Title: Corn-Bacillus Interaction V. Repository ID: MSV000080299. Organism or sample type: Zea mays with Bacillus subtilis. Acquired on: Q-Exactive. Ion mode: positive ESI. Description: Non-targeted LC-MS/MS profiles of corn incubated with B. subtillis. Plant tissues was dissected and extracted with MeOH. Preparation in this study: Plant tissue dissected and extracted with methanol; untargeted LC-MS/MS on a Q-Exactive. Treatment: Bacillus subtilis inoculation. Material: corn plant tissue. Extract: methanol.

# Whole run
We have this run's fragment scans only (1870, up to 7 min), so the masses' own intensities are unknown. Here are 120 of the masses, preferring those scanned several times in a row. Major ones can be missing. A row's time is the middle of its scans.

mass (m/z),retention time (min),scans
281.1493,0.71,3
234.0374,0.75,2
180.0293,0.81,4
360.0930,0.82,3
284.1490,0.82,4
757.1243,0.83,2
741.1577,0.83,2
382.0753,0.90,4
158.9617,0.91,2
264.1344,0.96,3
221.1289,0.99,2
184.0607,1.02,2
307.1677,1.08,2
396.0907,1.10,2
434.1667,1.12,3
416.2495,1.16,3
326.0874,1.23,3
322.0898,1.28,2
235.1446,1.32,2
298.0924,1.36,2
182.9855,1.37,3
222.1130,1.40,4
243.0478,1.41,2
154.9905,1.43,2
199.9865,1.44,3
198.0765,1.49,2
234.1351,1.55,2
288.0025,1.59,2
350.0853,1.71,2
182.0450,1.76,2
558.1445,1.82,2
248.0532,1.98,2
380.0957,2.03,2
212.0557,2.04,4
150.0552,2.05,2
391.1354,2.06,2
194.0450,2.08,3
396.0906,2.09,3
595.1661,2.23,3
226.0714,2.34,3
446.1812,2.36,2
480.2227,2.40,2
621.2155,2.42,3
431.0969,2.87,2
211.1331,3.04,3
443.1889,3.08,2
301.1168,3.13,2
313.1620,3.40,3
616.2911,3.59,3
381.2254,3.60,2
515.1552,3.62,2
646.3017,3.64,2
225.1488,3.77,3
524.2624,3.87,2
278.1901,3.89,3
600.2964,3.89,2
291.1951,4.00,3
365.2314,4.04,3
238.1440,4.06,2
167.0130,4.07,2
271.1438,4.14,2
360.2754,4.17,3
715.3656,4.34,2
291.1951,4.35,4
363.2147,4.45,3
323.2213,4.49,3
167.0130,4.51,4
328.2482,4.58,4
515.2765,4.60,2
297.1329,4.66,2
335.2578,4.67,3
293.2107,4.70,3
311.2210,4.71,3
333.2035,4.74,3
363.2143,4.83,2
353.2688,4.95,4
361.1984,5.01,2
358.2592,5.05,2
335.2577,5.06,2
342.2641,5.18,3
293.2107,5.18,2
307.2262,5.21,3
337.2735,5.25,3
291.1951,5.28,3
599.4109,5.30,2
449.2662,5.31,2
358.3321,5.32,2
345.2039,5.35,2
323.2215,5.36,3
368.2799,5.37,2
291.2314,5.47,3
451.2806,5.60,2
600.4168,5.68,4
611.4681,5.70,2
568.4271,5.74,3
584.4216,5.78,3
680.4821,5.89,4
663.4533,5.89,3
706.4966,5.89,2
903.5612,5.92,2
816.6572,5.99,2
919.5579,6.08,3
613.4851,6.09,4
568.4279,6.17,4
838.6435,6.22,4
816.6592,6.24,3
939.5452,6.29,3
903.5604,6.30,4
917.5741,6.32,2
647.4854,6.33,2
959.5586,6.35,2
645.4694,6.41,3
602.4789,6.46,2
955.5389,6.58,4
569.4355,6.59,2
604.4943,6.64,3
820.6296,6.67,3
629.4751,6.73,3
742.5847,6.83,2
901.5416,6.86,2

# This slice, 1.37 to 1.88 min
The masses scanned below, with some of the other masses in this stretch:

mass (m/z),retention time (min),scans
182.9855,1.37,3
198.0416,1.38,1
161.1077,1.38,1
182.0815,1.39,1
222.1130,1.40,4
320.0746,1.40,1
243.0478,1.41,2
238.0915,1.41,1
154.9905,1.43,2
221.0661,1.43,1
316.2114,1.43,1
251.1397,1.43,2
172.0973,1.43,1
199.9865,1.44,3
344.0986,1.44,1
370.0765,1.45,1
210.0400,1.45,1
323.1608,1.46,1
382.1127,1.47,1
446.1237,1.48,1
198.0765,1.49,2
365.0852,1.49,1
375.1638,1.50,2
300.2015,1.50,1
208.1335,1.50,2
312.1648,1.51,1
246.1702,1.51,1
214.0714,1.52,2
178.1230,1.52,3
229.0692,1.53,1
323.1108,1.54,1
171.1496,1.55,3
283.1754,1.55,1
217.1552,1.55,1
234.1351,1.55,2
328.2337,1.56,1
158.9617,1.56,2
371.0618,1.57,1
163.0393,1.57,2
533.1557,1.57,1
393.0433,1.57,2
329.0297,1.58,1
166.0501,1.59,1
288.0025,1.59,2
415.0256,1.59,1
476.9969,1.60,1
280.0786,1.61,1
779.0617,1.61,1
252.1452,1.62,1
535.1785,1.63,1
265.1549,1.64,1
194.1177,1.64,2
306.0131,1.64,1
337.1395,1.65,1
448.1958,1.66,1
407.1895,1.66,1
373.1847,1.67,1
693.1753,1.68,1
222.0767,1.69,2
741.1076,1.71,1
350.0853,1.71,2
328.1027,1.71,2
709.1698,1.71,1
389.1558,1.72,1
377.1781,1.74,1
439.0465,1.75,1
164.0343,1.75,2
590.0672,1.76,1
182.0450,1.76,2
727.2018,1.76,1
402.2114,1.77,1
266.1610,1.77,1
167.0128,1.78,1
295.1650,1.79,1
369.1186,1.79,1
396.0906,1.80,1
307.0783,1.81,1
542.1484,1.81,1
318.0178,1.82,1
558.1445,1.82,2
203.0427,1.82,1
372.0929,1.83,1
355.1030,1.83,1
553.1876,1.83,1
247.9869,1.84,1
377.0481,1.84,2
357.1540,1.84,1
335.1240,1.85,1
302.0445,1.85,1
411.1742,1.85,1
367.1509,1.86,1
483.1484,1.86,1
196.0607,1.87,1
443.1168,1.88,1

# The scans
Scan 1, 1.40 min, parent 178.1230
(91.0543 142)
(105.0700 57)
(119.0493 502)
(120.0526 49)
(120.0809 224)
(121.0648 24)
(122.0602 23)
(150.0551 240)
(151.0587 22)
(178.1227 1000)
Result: The ion is C11H16NO+.
Peak formulas, by exact mass: m/z 178.1227 C11H16NO+ precursor; m/z 122.0602 C7H8NO+; m/z 121.0648 C8H9O+; m/z 120.0809 C8H10N+; m/z 119.0493 C8H7O+; m/z 105.0700 C8H9+; m/z 91.0543 C7H7+

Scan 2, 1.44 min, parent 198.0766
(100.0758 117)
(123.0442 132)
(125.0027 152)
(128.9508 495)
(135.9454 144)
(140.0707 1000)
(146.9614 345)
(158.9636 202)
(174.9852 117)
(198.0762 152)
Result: Tentative composition C9H12NO4+. This scan alone may not settle the call. Some main peaks are unassigned, so the spectrum may be mixed.

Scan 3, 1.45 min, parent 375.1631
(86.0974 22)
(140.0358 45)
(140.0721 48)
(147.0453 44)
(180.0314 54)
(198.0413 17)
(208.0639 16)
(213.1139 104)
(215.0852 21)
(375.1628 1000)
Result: Small ions: 86.0974 C5H12N+. Often a marker: 86.0974 (leucine or isoleucine immonium); isomers are possible.

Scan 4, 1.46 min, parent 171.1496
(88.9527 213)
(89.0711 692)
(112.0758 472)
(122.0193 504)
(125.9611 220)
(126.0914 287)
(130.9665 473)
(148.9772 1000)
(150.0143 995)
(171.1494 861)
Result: Tentative composition C9H19N2O+. This scan alone may not settle the call. Some main peaks are unassigned, so the spectrum may be mixed.

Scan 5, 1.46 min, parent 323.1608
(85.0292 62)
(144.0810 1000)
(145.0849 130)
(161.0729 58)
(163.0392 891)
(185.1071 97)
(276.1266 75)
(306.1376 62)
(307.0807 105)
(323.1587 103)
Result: Ion C16H23N2O5+, likely [M+H]+ of C16H22N2O5; structure open.
Peak formulas, by exact mass: m/z 323.1587 C16H23N2O5+ precursor; m/z 185.1071 C12H13N2+; m/z 163.0392 C9H7O3+; m/z 144.0810 C10H10N+; m/z 85.0292 C4H5O2+
Ranked candidates for C16H22N2O5 [M+H]+: OCC1OC(O)C(NCCc2c[nH]c3ccccc23)C(O)C1O (in silico) (9%); O=CC(NCCc1c[nH]c2ccccc12)C(O)C(O)C(O)CO (in silico) (3%); OCC1OC(NCCc2c[nH]c3ccccc23)C(O)C(O)C1O (in silico) (3%); other (85%)

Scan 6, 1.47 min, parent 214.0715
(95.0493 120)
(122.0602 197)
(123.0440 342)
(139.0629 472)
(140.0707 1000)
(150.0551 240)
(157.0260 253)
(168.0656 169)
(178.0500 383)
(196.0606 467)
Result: Ion C9H12NO5+, likely [M+H]+ of C9H11NO5; structure open.
Peak formulas, by exact mass: m/z 196.0606 C9H10NO4+; m/z 178.0500 C9H8NO3+; m/z 168.0656 C8H10NO3+; m/z 150.0551 C8H8NO2+; m/z 140.0707 C7H10NO2+; m/z 139.0629 C7H9NO2+•; m/z 123.0440 C7H7O2+; m/z 122.0602 C7H8NO+; m/z 95.0493 C6H7O+

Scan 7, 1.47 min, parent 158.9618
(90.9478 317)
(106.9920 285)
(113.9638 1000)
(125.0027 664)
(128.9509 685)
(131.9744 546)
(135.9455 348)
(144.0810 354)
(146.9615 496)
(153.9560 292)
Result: Reads as salt cluster ion.

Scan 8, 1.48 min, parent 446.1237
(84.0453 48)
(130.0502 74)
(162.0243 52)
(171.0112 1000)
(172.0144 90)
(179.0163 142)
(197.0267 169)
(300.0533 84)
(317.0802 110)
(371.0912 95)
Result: Ion C17H24N3O9S+, likely [M+H]+ of C17H23N3O9S; structure open. Class: Carboxylic acids and derivatives.
Peak formulas, by exact mass: m/z 371.0912 C15H19N2O7S+; m/z 317.0802 C12H17N2O6S+; m/z 300.0533 C12H14NO6S+; m/z 197.0267 C9H9O3S+; m/z 179.0163 C9H7O2S+; m/z 171.0112 C7H7O3S+; m/z 130.0502 C5H8NO3+; m/z 84.0453 C4H6NO+
Ranked candidates for C17H23N3O9S [M+H]+: COc1cc(O)cc(SCC(NC(=O)CCC(N)C(=O)O)C(=O)NCC(=O)O)c1O (7%); Cc1c(O)cc(O)c(O)c1SCC(NC(=O)CCC(N)C(=O)O)C(=O)NCC(=O)O (in silico) (4%); Cc1cc(O)c(O)c(O)c1SCC(NC(=O)CCC(N)C(=O)O)C(=O)NCC(=O)O (in silico) (4%); Cc1c(SCC(NC(=O)CCC(N)C(=O)O)C(=O)NCC(=O)O)cc(O)c(O)c1O (in silico) (3%); other (82%)

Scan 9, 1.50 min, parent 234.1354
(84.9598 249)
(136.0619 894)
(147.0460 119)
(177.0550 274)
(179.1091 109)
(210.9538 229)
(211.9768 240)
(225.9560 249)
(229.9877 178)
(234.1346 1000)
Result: Tentative composition C10H20NO5+. This scan alone may not settle the call.

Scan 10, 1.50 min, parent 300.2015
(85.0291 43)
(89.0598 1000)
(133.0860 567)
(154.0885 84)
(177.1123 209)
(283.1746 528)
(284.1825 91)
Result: C12H26O7, seen as [M+NH4]+; assigned to Hexaethylene glycol, OCCOCCOCCOCCOCCOCCO. Class: Organooxygen compounds.
Peak formulas, by exact mass: m/z 283.1746 C12H27O7+; m/z 133.0860 C6H13O3+ (*CCOCCOCCO); m/z 89.0598 C4H9O2+ (*CCOCCO); m/z 85.0291 C4H5O2+
Ranked candidates for C12H26O7 [M+NH4]+: Hexaethylene glycol, OCCOCCOCCOCCOCCOCCO (92%); other (8%)

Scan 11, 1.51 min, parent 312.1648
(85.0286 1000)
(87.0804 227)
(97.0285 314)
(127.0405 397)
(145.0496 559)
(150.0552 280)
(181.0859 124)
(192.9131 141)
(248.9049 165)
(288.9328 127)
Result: The ion is C12H26NO8+.
Peak formulas, by exact mass: m/z 181.0859 C10H13O3+; m/z 150.0552 C8H8NO2+; m/z 145.0496 C6H9O4+; m/z 97.0285 C5H5O2+; m/z 87.0804 C5H11O+; m/z 85.0286 C4H5O2+

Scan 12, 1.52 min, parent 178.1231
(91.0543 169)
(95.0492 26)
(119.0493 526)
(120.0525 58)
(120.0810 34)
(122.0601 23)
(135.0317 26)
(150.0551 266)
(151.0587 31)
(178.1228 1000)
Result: The ion is C11H16NO+.
Peak formulas, by exact mass: m/z 178.1228 C11H16NO+ precursor; m/z 122.0601 C7H8NO+; m/z 120.0810 C8H10N+; m/z 119.0493 C8H7O+; m/z 95.0492 C6H7O+; m/z 91.0543 C7H7+

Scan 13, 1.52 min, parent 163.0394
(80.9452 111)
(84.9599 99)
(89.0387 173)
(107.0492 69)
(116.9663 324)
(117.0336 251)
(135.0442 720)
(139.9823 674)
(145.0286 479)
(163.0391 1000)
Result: Tentative composition C9H7O3+.
Peak formulas, by exact mass: m/z 163.0391 C9H7O3+ precursor; m/z 145.0286 C9H5O2+; m/z 135.0442 C8H7O2+; m/z 117.0336 C8H5O+; m/z 107.0492 C7H7O+; m/z 89.0387 C7H5+

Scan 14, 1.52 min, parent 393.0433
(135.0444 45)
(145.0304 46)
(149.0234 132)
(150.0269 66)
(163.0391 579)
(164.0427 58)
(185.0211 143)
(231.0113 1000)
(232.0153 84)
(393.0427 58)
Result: [M+Na]+ of C15H14O11; best candidate, uncertain: 2-O-Caffeoylhydroxycitric acid, O=C(O)CC(O)(C(=O)O)C(OC(=O)C=Cc1ccc(O)c(O)c1)C(=O)O.
Peak formulas, by exact mass: m/z 393.0427 C15H14NaO11+ precursor; m/z 231.0113 C6H8NaO8+; m/z 185.0211 C9H6NaO3+; m/z 163.0391 C9H7O3+; m/z 149.0234 C8H5O3+; m/z 135.0444 C8H7O2+
Ranked candidates for C15H14O11 [M+Na]+: 2-O-Caffeoylhydroxycitric acid, O=C(O)CC(O)(C(=O)O)C(OC(=O)C=Cc1ccc(O)c(O)c1)C(=O)O (59%); other (41%)

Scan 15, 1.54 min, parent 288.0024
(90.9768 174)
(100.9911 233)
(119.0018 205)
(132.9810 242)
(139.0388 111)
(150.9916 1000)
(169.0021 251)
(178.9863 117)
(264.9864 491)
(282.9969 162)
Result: Probably not a sample metabolite as such: calcium adduct ion, CaC9H9N2O5Na+.

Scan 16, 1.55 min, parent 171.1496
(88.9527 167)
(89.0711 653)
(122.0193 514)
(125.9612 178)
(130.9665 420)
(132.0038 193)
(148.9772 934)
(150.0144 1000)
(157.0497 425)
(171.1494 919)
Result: The ion is C9H19N2O+. May be an in-source fragment. Some main peaks are unassigned, so the spectrum may be mixed.

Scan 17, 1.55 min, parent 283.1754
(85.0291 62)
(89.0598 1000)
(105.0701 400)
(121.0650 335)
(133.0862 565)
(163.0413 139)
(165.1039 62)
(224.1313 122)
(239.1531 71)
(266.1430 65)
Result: Appears at about the same time as scan 10, and together they fit one molecule, C12H26O7, as [M+NH4]+ there and [M+H]+ here. [M+H]+ of C12H26O7, probably Hexaethylene glycol, OCCOCCOCCOCCOCCOCCO. Class: Organooxygen compounds.
Peak formulas, by exact mass: m/z 133.0862 C6H13O3+ (*CCOCCOCCO); m/z 121.0650 C8H9O+; m/z 105.0701 C8H9+; m/z 89.0598 C4H9O2+ (*CCOCCO); m/z 85.0291 C4H5O2+
Ranked candidates for C12H26O7 [M+H]+: Hexaethylene glycol, OCCOCCOCCOCCOCCOCCO (79%); other (21%)

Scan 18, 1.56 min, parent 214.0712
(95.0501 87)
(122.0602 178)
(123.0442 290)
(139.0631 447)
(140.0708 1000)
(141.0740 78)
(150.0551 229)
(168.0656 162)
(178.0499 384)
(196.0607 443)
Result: Ion C9H12NO5+, likely [M+H]+ of C9H11NO5; structure open.
Peak formulas, by exact mass: m/z 196.0607 C9H10NO4+; m/z 178.0499 C9H8NO3+; m/z 168.0656 C8H10NO3+; m/z 150.0551 C8H8NO2+; m/z 140.0708 C7H10NO2+; m/z 139.0631 C7H9NO2+•; m/z 123.0442 C7H7O2+; m/z 122.0602 C7H8NO+; m/z 95.0501 C6H7O+

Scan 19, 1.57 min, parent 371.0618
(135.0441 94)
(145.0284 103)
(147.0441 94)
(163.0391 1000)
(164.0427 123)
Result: Comes out with scan 14, and together they fit one molecule, C15H14O11, as [M+Na]+ there and [M+H]+ here. The ion is then C15H15O11+.
Peak formulas, by exact mass: m/z 163.0391 C9H7O3+; m/z 147.0441 C9H7O2+; m/z 145.0284 C9H5O2+; m/z 135.0441 C8H7O2+
Ranked candidates for C15H14O11 [M+H]+: 2-O-Caffeoylhydroxycitric acid, O=C(O)CC(O)(C(=O)O)C(OC(=O)C=Cc1ccc(O)c(O)c1)C(=O)O (17%); other (83%)

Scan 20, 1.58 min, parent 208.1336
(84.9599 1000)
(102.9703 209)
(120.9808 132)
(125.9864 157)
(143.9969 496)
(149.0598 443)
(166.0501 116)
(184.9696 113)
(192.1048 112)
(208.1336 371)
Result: Tentative composition C12H18NO2+. Some main peaks are unassigned, so the spectrum may be mixed.

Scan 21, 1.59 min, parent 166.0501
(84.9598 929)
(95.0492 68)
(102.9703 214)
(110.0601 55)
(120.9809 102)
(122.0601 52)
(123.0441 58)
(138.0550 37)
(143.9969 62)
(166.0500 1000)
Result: Probably not a sample metabolite as such: calcium adduct ion, CaC2H12N3O3+.

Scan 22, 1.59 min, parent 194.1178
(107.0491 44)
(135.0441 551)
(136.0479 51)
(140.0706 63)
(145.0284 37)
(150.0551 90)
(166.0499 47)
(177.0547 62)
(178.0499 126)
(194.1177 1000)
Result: Ion C11H16NO2+, likely [M+H]+ of C11H15NO2; structure open.
Peak formulas, by exact mass: m/z 194.1177 C11H16NO2+ precursor; m/z 150.0551 C8H8NO2+; m/z 140.0706 C7H10NO2+; m/z 135.0441 C8H7O2+; m/z 107.0491 C7H7O+

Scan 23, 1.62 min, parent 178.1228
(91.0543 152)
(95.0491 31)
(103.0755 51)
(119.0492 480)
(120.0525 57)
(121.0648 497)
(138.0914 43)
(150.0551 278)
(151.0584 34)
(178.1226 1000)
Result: The ion is C11H16NO+.
Peak formulas, by exact mass: m/z 178.1226 C11H16NO+ precursor; m/z 138.0914 C8H12NO+; m/z 121.0648 C8H9O+; m/z 119.0492 C8H7O+; m/z 95.0491 C6H7O+; m/z 91.0543 C7H7+

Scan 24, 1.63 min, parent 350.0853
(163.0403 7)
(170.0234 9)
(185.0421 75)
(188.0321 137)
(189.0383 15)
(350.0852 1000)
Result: Ion C14H17NNaO8+, likely [M+Na]+ of C14H17NO8; structure open.
Peak formulas, by exact mass: m/z 350.0852 C14H17NNaO8+ precursor; m/z 188.0321 C8H7NNaO3+; m/z 185.0421 C6H10NaO5+
Ranked candidates for C14H17NO8 [M+Na]+: HBOA + O-Hex, O=C1Nc2ccccc2OC1OC1OC(CO)C(O)C(O)C1O (34%); O=C1Oc2ccccc2NC1OC1OC(CO)C(O)C(O)C1O (5%); other (61%)

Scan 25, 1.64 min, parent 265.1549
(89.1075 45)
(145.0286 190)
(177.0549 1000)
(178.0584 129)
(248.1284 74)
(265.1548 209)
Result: C14H20N2O3, seen as [M+H]+. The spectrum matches Feruloylputrescine, COc1cc(C=CC(=O)NCCCCN)ccc1O (MSI level 2). (Phenylpropanoids and polyketides / Cinnamic acids and derivatives).
Peak formulas, by exact mass: m/z 265.1548 C14H21N2O3+ precursor; m/z 248.1284 C14H18NO3+; m/z 177.0549 C10H9O3+ feruloyl acylium; m/z 145.0286 C9H5O2+; m/z 89.1075 C4H13N2+ (*NCCCCN)

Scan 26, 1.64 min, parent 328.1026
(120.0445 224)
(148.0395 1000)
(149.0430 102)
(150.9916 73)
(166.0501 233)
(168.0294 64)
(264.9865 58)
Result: Comes out with scan 24, and the two masses fit one molecule, C14H17NO8, as [M+Na]+ there and [M+H]+ here. So this ion is probably C14H18NO8+.
Peak formulas, by exact mass: m/z 168.0294 C7H6NO4+; m/z 166.0501 C8H8NO3+; m/z 148.0395 C8H6NO2+; m/z 120.0445 C7H6NO+
Ranked candidates for C14H17NO8 [M+H]+: HBOA + O-Hex, O=C1Nc2ccccc2OC1OC1OC(CO)C(O)C(O)C1O (37%); O=C1Oc2ccccc2NC1OC1OC(CO)C(O)C(O)C1O (11%); other (52%)

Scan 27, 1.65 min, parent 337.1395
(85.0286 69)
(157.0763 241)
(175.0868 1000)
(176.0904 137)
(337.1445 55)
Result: Ion C16H21N2O6+, likely [M+H]+ of C16H20N2O6; structure open.
Peak formulas, by exact mass: m/z 175.0868 C10H11N2O+; m/z 157.0763 C10H9N2+; m/z 85.0286 C4H5O2+

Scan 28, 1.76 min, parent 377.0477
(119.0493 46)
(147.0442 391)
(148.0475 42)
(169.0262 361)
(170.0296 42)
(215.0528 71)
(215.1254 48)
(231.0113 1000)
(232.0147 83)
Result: [M+Na]+ of C15H14O10; best candidate, uncertain: O=C(O)CC(O)(C(=O)O)C(OC(=O)C=Cc1ccc(O)cc1)C(=O)O.
Peak formulas, by exact mass: m/z 231.0113 C6H8NaO8+; m/z 169.0262 C9H6NaO2+; m/z 147.0442 C9H7O2+; m/z 119.0493 C8H7O+
Ranked candidates for C15H14O10 [M+Na]+: O=C(O)CC(O)(C(=O)O)C(OC(=O)C=Cc1ccc(O)cc1)C(=O)O (61%); other (39%)

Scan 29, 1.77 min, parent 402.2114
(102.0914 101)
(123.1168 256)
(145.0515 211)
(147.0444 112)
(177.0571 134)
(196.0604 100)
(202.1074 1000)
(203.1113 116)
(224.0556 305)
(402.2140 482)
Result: Ion C19H32NO8+, likely [M+H]+ of C19H31NO8; structure open. Class: Carboxylic acids and derivatives. This scan alone may not settle the call.
Peak formulas, by exact mass: m/z 402.2140 C19H32NO8+ precursor; m/z 202.1074 C9H16NO4+; m/z 196.0604 C9H10NO4+; m/z 177.0571 C13H7N+•; m/z 147.0444 C9H7O2+; m/z 145.0515 C9H7NO+•; m/z 123.1168 C9H15+; m/z 102.0914 C5H12NO+
Ranked candidates for C19H31NO8 [M+H]+: CC1(C)CC(OC(=O)CCC(=O)O)CC(C)(C)N1CCOC(=O)CCC(=O)O (in silico) (18%); other (82%)

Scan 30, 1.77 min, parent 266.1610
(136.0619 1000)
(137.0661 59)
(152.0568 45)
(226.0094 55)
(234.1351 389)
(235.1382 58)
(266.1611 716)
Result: Tentative composition C12H20N5O2+.
Peak formulas, by exact mass: m/z 266.1611 C12H20N5O2+ precursor; m/z 234.1351 C11H16N5O+; m/z 152.0568 C5H6N5O+; m/z 136.0619 C5H6N5+

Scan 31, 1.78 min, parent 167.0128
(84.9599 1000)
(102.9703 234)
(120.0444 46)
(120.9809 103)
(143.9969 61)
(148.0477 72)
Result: Probably not a sample metabolite as such: calcium adduct ion, CaC5H7N2O2+.

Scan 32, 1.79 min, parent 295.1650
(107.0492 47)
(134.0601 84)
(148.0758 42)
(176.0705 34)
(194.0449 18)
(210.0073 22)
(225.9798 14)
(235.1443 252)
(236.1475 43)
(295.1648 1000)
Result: Tentatively H-Tyr-Leu-OH, CC(C)CC(NC(=O)C(N)Cc1ccc(O)cc1)C(=O)O or a related isomer (C15H22N2O4, [M+H]+). Class: Carboxylic acids and derivatives. This scan alone may not settle the call.
Peak formulas, by exact mass: m/z 295.1648 C15H23N2O4+ precursor; m/z 235.1443 C13H19N2O2+; m/z 194.0449 C9H8NO4+; m/z 176.0705 C10H10NO2+; m/z 148.0758 C9H10NO+; m/z 134.0601 C8H8NO+; m/z 107.0492 C7H7O+
Ranked candidates for C15H22N2O4 [M+H]+: H-Tyr-Leu-OH, CC(C)CC(NC(=O)C(N)Cc1ccc(O)cc1)C(=O)O (5%); H-Tyr-Ile-OH, CCC(C)C(NC(=O)C(N)Cc1ccc(O)cc1)C(=O)O (5%); CCCCC(NC(=O)C(N)Cc1ccc(O)cc1)C(=O)O (3%); other (87%)

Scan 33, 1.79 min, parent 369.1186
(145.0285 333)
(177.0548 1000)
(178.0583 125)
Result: [M+H]+ of C17H20O9; best candidate, uncertain: 3-O-Feruloylquinic acid, COc1cc(C=CC(=O)OC2CC(O)(C(=O)O)CC(O)C2O)ccc1O. Class: Organooxygen compounds.
Peak formulas, by exact mass: m/z 177.0548 C10H9O3+; m/z 145.0285 C9H5O2+
Ranked candidates for C17H20O9 [M+H]+: 3-O-Feruloylquinic acid, COc1cc(C=CC(=O)OC2CC(O)(C(=O)O)CC(O)C2O)ccc1O (68%); COc1ccc(C=CC(=O)OC2CC(O)(C(=O)O)CC(O)C2O)cc1O (8%); 4-Feruloylquinic acid, COc1cc(C=CC(=O)OC2C(O)CC(O)(C(=O)O)CC2O)ccc1O (4%); other (20%)

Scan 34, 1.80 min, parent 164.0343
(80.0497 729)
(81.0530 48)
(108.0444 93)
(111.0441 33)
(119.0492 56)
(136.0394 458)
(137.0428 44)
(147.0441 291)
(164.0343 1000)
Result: Tentative composition C8H6NO3+. This scan alone may not settle the call.
Peak formulas, by exact mass: m/z 164.0343 C8H6NO3+ precursor; m/z 136.0394 C7H6NO2+; m/z 108.0444 C6H6NO+; m/z 80.0497 C5H6N+

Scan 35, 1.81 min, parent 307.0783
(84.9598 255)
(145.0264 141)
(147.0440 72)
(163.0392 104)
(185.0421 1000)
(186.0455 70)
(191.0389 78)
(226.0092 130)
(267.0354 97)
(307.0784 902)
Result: Probably not a sample metabolite as such: calcium adduct ion, CaC13H19N2O2S+.

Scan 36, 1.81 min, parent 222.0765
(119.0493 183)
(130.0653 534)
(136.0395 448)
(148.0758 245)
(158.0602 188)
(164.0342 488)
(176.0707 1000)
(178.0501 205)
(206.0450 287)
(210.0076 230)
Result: Ion C11H12NO4+, likely [M+H]+ of C11H11NO4; structure open.
Peak formulas, by exact mass: m/z 206.0450 C10H8NO4+; m/z 178.0501 C9H8NO3+; m/z 176.0707 C10H10NO2+; m/z 164.0342 C8H6NO3+; m/z 158.0602 C10H8NO+; m/z 148.0758 C9H10NO+; m/z 136.0395 C7H6NO2+; m/z 130.0653 C9H8N+; m/z 119.0493 C8H7O+

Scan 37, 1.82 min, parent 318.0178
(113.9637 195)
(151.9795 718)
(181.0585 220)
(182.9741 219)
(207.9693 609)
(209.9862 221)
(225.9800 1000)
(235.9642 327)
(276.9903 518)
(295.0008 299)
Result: Probably not a sample metabolite as such: iron adduct ion, FeC12H12N3O4+.

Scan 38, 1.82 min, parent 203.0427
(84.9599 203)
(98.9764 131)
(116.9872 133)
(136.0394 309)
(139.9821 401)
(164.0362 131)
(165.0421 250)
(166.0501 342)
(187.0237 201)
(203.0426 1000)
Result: The ion is C8H8N2NaO3+. Another ion of the same compound would help confirm this.

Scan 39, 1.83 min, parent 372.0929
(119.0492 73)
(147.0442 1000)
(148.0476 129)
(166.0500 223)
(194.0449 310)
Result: Elutes with scan 28, and the two masses fit one molecule, C15H14O10, as [M+Na]+ there and [M+NH4]+ here. The ion is then C15H18NO10+.
Peak formulas, by exact mass: m/z 194.0449 C9H8NO4+; m/z 166.0500 C8H8NO3+; m/z 147.0442 C9H7O2+; m/z 119.0492 C8H7O+

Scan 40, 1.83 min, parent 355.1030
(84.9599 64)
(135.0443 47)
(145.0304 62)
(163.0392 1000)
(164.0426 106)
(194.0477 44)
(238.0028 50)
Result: The ion is C16H19O9+. This scan alone may not settle the call.
Peak formulas, by exact mass: m/z 163.0392 C9H7O3+; m/z 135.0443 C8H7O2+

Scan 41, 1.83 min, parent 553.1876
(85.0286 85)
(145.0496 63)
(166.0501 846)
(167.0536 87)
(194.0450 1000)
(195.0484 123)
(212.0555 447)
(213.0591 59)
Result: Tentatively DIBOA dihexose, COc1ccc2c(c1)OC(OC1OC(CO)C(O)C(OC3OC(CO)C(O)C(O)C3O)C1O)C(=O)N2O or a related isomer (C21H29NO15, [M+NH4]+). Class: Benzoxazines.
Peak formulas, by exact mass: m/z 212.0555 C9H10NO5+; m/z 194.0450 C9H8NO4+; m/z 166.0501 C8H8NO3+; m/z 145.0496 C6H9O4+; m/z 85.0286 C4H5O2+
Ranked candidates for C21H29NO15 [M+NH4]+: DIBOA dihexose, COc1ccc2c(c1)OC(OC1OC(CO)C(O)C(OC3OC(CO)C(O)C(O)C3O)C1O)C(=O)N2O (26%); COc1ccc2c(c1)OC(OC1OC(CO)C(O)C(O)C1O)C(=O)N2OC1OC(CO)C(O)C(O)C1O (13%); COc1ccc2c(c1)OC(OC1OC(COC3OC(CO)C(O)C(O)C3O)C(O)C(O)C1O)C(=O)N2O (in silico) (5%); COc1ccc2c(c1)OC(OC1OC(CO)C(OC3OC(CO)C(O)C(O)C3O)C(O)C1O)C(=O)N2O (in silico) (3%); DIMBOA + O-Hex-Hex, COc1ccc2c(c1)OC(OC1OC(CO)C(O)C(O)C1OC1OC(CO)C(O)C(O)C1O)C(=O)N2O (in silico) (3%); other (50%)

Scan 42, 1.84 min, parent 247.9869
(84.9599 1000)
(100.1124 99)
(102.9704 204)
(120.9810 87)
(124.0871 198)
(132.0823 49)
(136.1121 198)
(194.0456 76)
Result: No annotation.

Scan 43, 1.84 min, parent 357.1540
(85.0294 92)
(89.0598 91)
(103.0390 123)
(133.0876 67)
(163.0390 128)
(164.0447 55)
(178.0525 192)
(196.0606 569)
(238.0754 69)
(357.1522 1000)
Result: Small ions: 103.0390 C4H7O3+, 89.0598 C4H9O2+, 85.0294 C4H5O2+. Often a marker: 89.0598 (polyethylene glycol unit); isomers are possible.

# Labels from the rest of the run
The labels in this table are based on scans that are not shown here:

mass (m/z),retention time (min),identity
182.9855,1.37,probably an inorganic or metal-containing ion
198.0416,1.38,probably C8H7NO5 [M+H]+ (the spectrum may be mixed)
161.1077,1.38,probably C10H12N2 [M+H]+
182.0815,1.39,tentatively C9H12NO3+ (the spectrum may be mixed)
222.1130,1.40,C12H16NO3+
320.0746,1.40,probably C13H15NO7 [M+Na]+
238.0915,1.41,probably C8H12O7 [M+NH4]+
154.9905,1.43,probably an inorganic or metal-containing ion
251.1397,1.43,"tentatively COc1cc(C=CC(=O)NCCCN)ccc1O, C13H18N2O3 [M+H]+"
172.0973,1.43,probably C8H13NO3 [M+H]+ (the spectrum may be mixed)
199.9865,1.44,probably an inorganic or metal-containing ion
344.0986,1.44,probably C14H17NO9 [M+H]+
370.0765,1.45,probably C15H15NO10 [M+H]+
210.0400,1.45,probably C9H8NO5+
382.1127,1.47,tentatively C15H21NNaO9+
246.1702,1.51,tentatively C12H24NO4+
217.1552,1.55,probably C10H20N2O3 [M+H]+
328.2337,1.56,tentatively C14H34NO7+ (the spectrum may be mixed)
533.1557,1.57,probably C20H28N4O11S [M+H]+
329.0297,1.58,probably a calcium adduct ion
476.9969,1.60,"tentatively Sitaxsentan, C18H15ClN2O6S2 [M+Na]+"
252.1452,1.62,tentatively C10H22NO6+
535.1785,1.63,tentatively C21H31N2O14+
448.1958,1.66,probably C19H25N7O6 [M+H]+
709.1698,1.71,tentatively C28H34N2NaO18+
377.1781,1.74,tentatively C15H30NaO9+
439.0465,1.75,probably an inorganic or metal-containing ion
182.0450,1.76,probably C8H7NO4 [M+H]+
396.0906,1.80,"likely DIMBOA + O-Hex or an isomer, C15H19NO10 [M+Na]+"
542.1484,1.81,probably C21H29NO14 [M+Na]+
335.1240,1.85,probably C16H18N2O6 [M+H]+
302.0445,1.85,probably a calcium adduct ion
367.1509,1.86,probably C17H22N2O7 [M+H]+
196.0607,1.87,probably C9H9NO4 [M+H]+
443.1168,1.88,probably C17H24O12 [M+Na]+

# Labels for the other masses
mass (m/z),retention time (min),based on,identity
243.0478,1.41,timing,probably [M+Na]+ of the molecule that gives 238.0915 (C8H12O7)
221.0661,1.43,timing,probably [M+H]+ of the molecule that gives 238.0915 (C8H12O7)
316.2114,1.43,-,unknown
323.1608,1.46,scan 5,probably C16H22N2O5 [M+H]+
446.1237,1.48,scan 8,probably C17H23N3O9S [M+H]+
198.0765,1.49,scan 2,tentatively C9H12NO4+ (the spectrum may be mixed)
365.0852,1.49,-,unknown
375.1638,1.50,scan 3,unknown
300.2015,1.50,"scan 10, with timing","probably [M+NH4]+ of the molecule that gives 283.1754 (likely Hexaethylene glycol), usually a lab contaminant"
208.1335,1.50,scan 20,tentatively C12H18NO2+ (the spectrum may be mixed)
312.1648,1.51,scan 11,C12H26NO8+
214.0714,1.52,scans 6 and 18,probably C9H11NO5 [M+H]+
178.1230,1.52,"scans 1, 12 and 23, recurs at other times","C11H16NO+ (perhaps background, or a peak's tail)"
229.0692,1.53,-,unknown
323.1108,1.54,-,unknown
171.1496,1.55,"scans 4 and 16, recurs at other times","tentatively C9H19N2O+ (the spectrum may be mixed) (perhaps background, or a peak's tail)"
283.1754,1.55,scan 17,"likely Hexaethylene glycol, C12H26O7 [M+H]+, usually a lab contaminant"
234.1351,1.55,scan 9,tentatively C10H20NO5+
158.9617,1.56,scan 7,probably a salt cluster ion
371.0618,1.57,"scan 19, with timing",probably [M+H]+ of the molecule that gives 393.0433 (tentatively 2-O-Caffeoylhydroxycitric acid)
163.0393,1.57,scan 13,tentatively C9H7O3+
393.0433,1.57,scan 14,"tentatively 2-O-Caffeoylhydroxycitric acid, C15H14O11 [M+Na]+"
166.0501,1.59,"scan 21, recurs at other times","probably a calcium adduct ion (perhaps background, or a peak's tail)"
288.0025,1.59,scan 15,probably a calcium adduct ion
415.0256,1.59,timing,probably [M+2Na-H]+ of the molecule that gives 393.0433 (tentatively 2-O-Caffeoylhydroxycitric acid)
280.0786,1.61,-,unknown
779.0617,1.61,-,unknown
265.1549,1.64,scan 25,"putatively Feruloylputrescine, C14H20N2O3 [M+H]+"
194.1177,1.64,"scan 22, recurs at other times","probably C11H15NO2 [M+H]+ (perhaps background, or a peak's tail)"
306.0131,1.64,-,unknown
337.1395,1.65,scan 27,probably C16H20N2O6 [M+H]+
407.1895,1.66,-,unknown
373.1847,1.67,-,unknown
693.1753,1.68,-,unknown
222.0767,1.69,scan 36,probably C11H11NO4 [M+H]+
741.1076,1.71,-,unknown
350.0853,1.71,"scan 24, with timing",probably [M+Na]+ of the molecule that gives 328.1027 (C14H17NO8)
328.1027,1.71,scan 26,probably C14H17NO8 [M+H]+
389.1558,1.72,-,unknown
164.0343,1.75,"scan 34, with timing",probably [M+H-H2O]+ of the molecule that gives 182.0450 (C8H7NO4)
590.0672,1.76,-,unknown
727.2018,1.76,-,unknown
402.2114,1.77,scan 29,probably C19H31NO8 [M+H]+
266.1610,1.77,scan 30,tentatively C12H20N5O2+
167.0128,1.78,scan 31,probably a calcium adduct ion
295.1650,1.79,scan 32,"tentatively H-Tyr-Leu-OH or an isomer, C15H22N2O4 [M+H]+"
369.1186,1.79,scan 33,"tentatively 3-O-Feruloylquinic acid, C17H20O9 [M+H]+"
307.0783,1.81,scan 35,probably a calcium adduct ion
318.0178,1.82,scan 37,probably an iron adduct ion
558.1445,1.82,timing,probably [M+Na]+ of the molecule that gives 553.1876 (tentatively DIBOA dihexose or an isomer)
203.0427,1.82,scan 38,probably C8H8N2NaO3+
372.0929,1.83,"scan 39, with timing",probably [M+NH4]+ of the molecule that gives 377.0481 (C15H14O10)
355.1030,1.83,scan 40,probably C16H19O9+
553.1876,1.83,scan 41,"tentatively DIBOA dihexose or an isomer, C21H29NO15 [M+NH4]+"
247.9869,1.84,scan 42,unknown
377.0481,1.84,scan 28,"tentatively O=C(O)CC(O)(C(=O)O)C(OC(=O)C=Cc1ccc(O)cc1)C(=O)O, C15H14O10 [M+Na]+"
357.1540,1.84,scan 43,unknown
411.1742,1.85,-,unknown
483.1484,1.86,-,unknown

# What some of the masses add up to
- At 1.41 min, 3 masses probably come from one molecule, C8H12O7: 238.0915 [M+NH4]+, 221.0661 [M+H]+ and 243.0478 [M+Na]+.
- At 1.55 min, 2 masses probably come from one molecule, likely Hexaethylene glycol (C12H26O7), usually a lab contaminant: 283.1754 [M+H]+ and 300.2015 [M+NH4]+.
- At 1.57 min, 3 masses probably come from one molecule, tentatively 2-O-Caffeoylhydroxycitric acid (C15H14O11): 393.0433 [M+Na]+, 371.0618 [M+H]+ and 415.0256 [M+2Na-H]+.
- At 1.71 min, 2 masses probably come from one molecule, C14H17NO8: 328.1027 [M+H]+ and 350.0853 [M+Na]+.
- At 1.76 min, 2 masses probably come from one molecule, C8H7NO4: 182.0450 [M+H]+ and 164.0343 [M+H-H2O]+.
- At 1.83 min, 2 masses probably come from one molecule, tentatively DIBOA dihexose or an isomer (C21H29NO15): 553.1876 [M+NH4]+ and 558.1445 [M+Na]+.
- At 1.84 min, 2 masses probably come from one molecule, tentatively O=C(O)CC(O)(C(=O)O)C(OC(=O)C=Cc1ccc(O)cc1)C(=O)O (C15H14O10): 377.0481 [M+Na]+ and 372.0929 [M+NH4]+.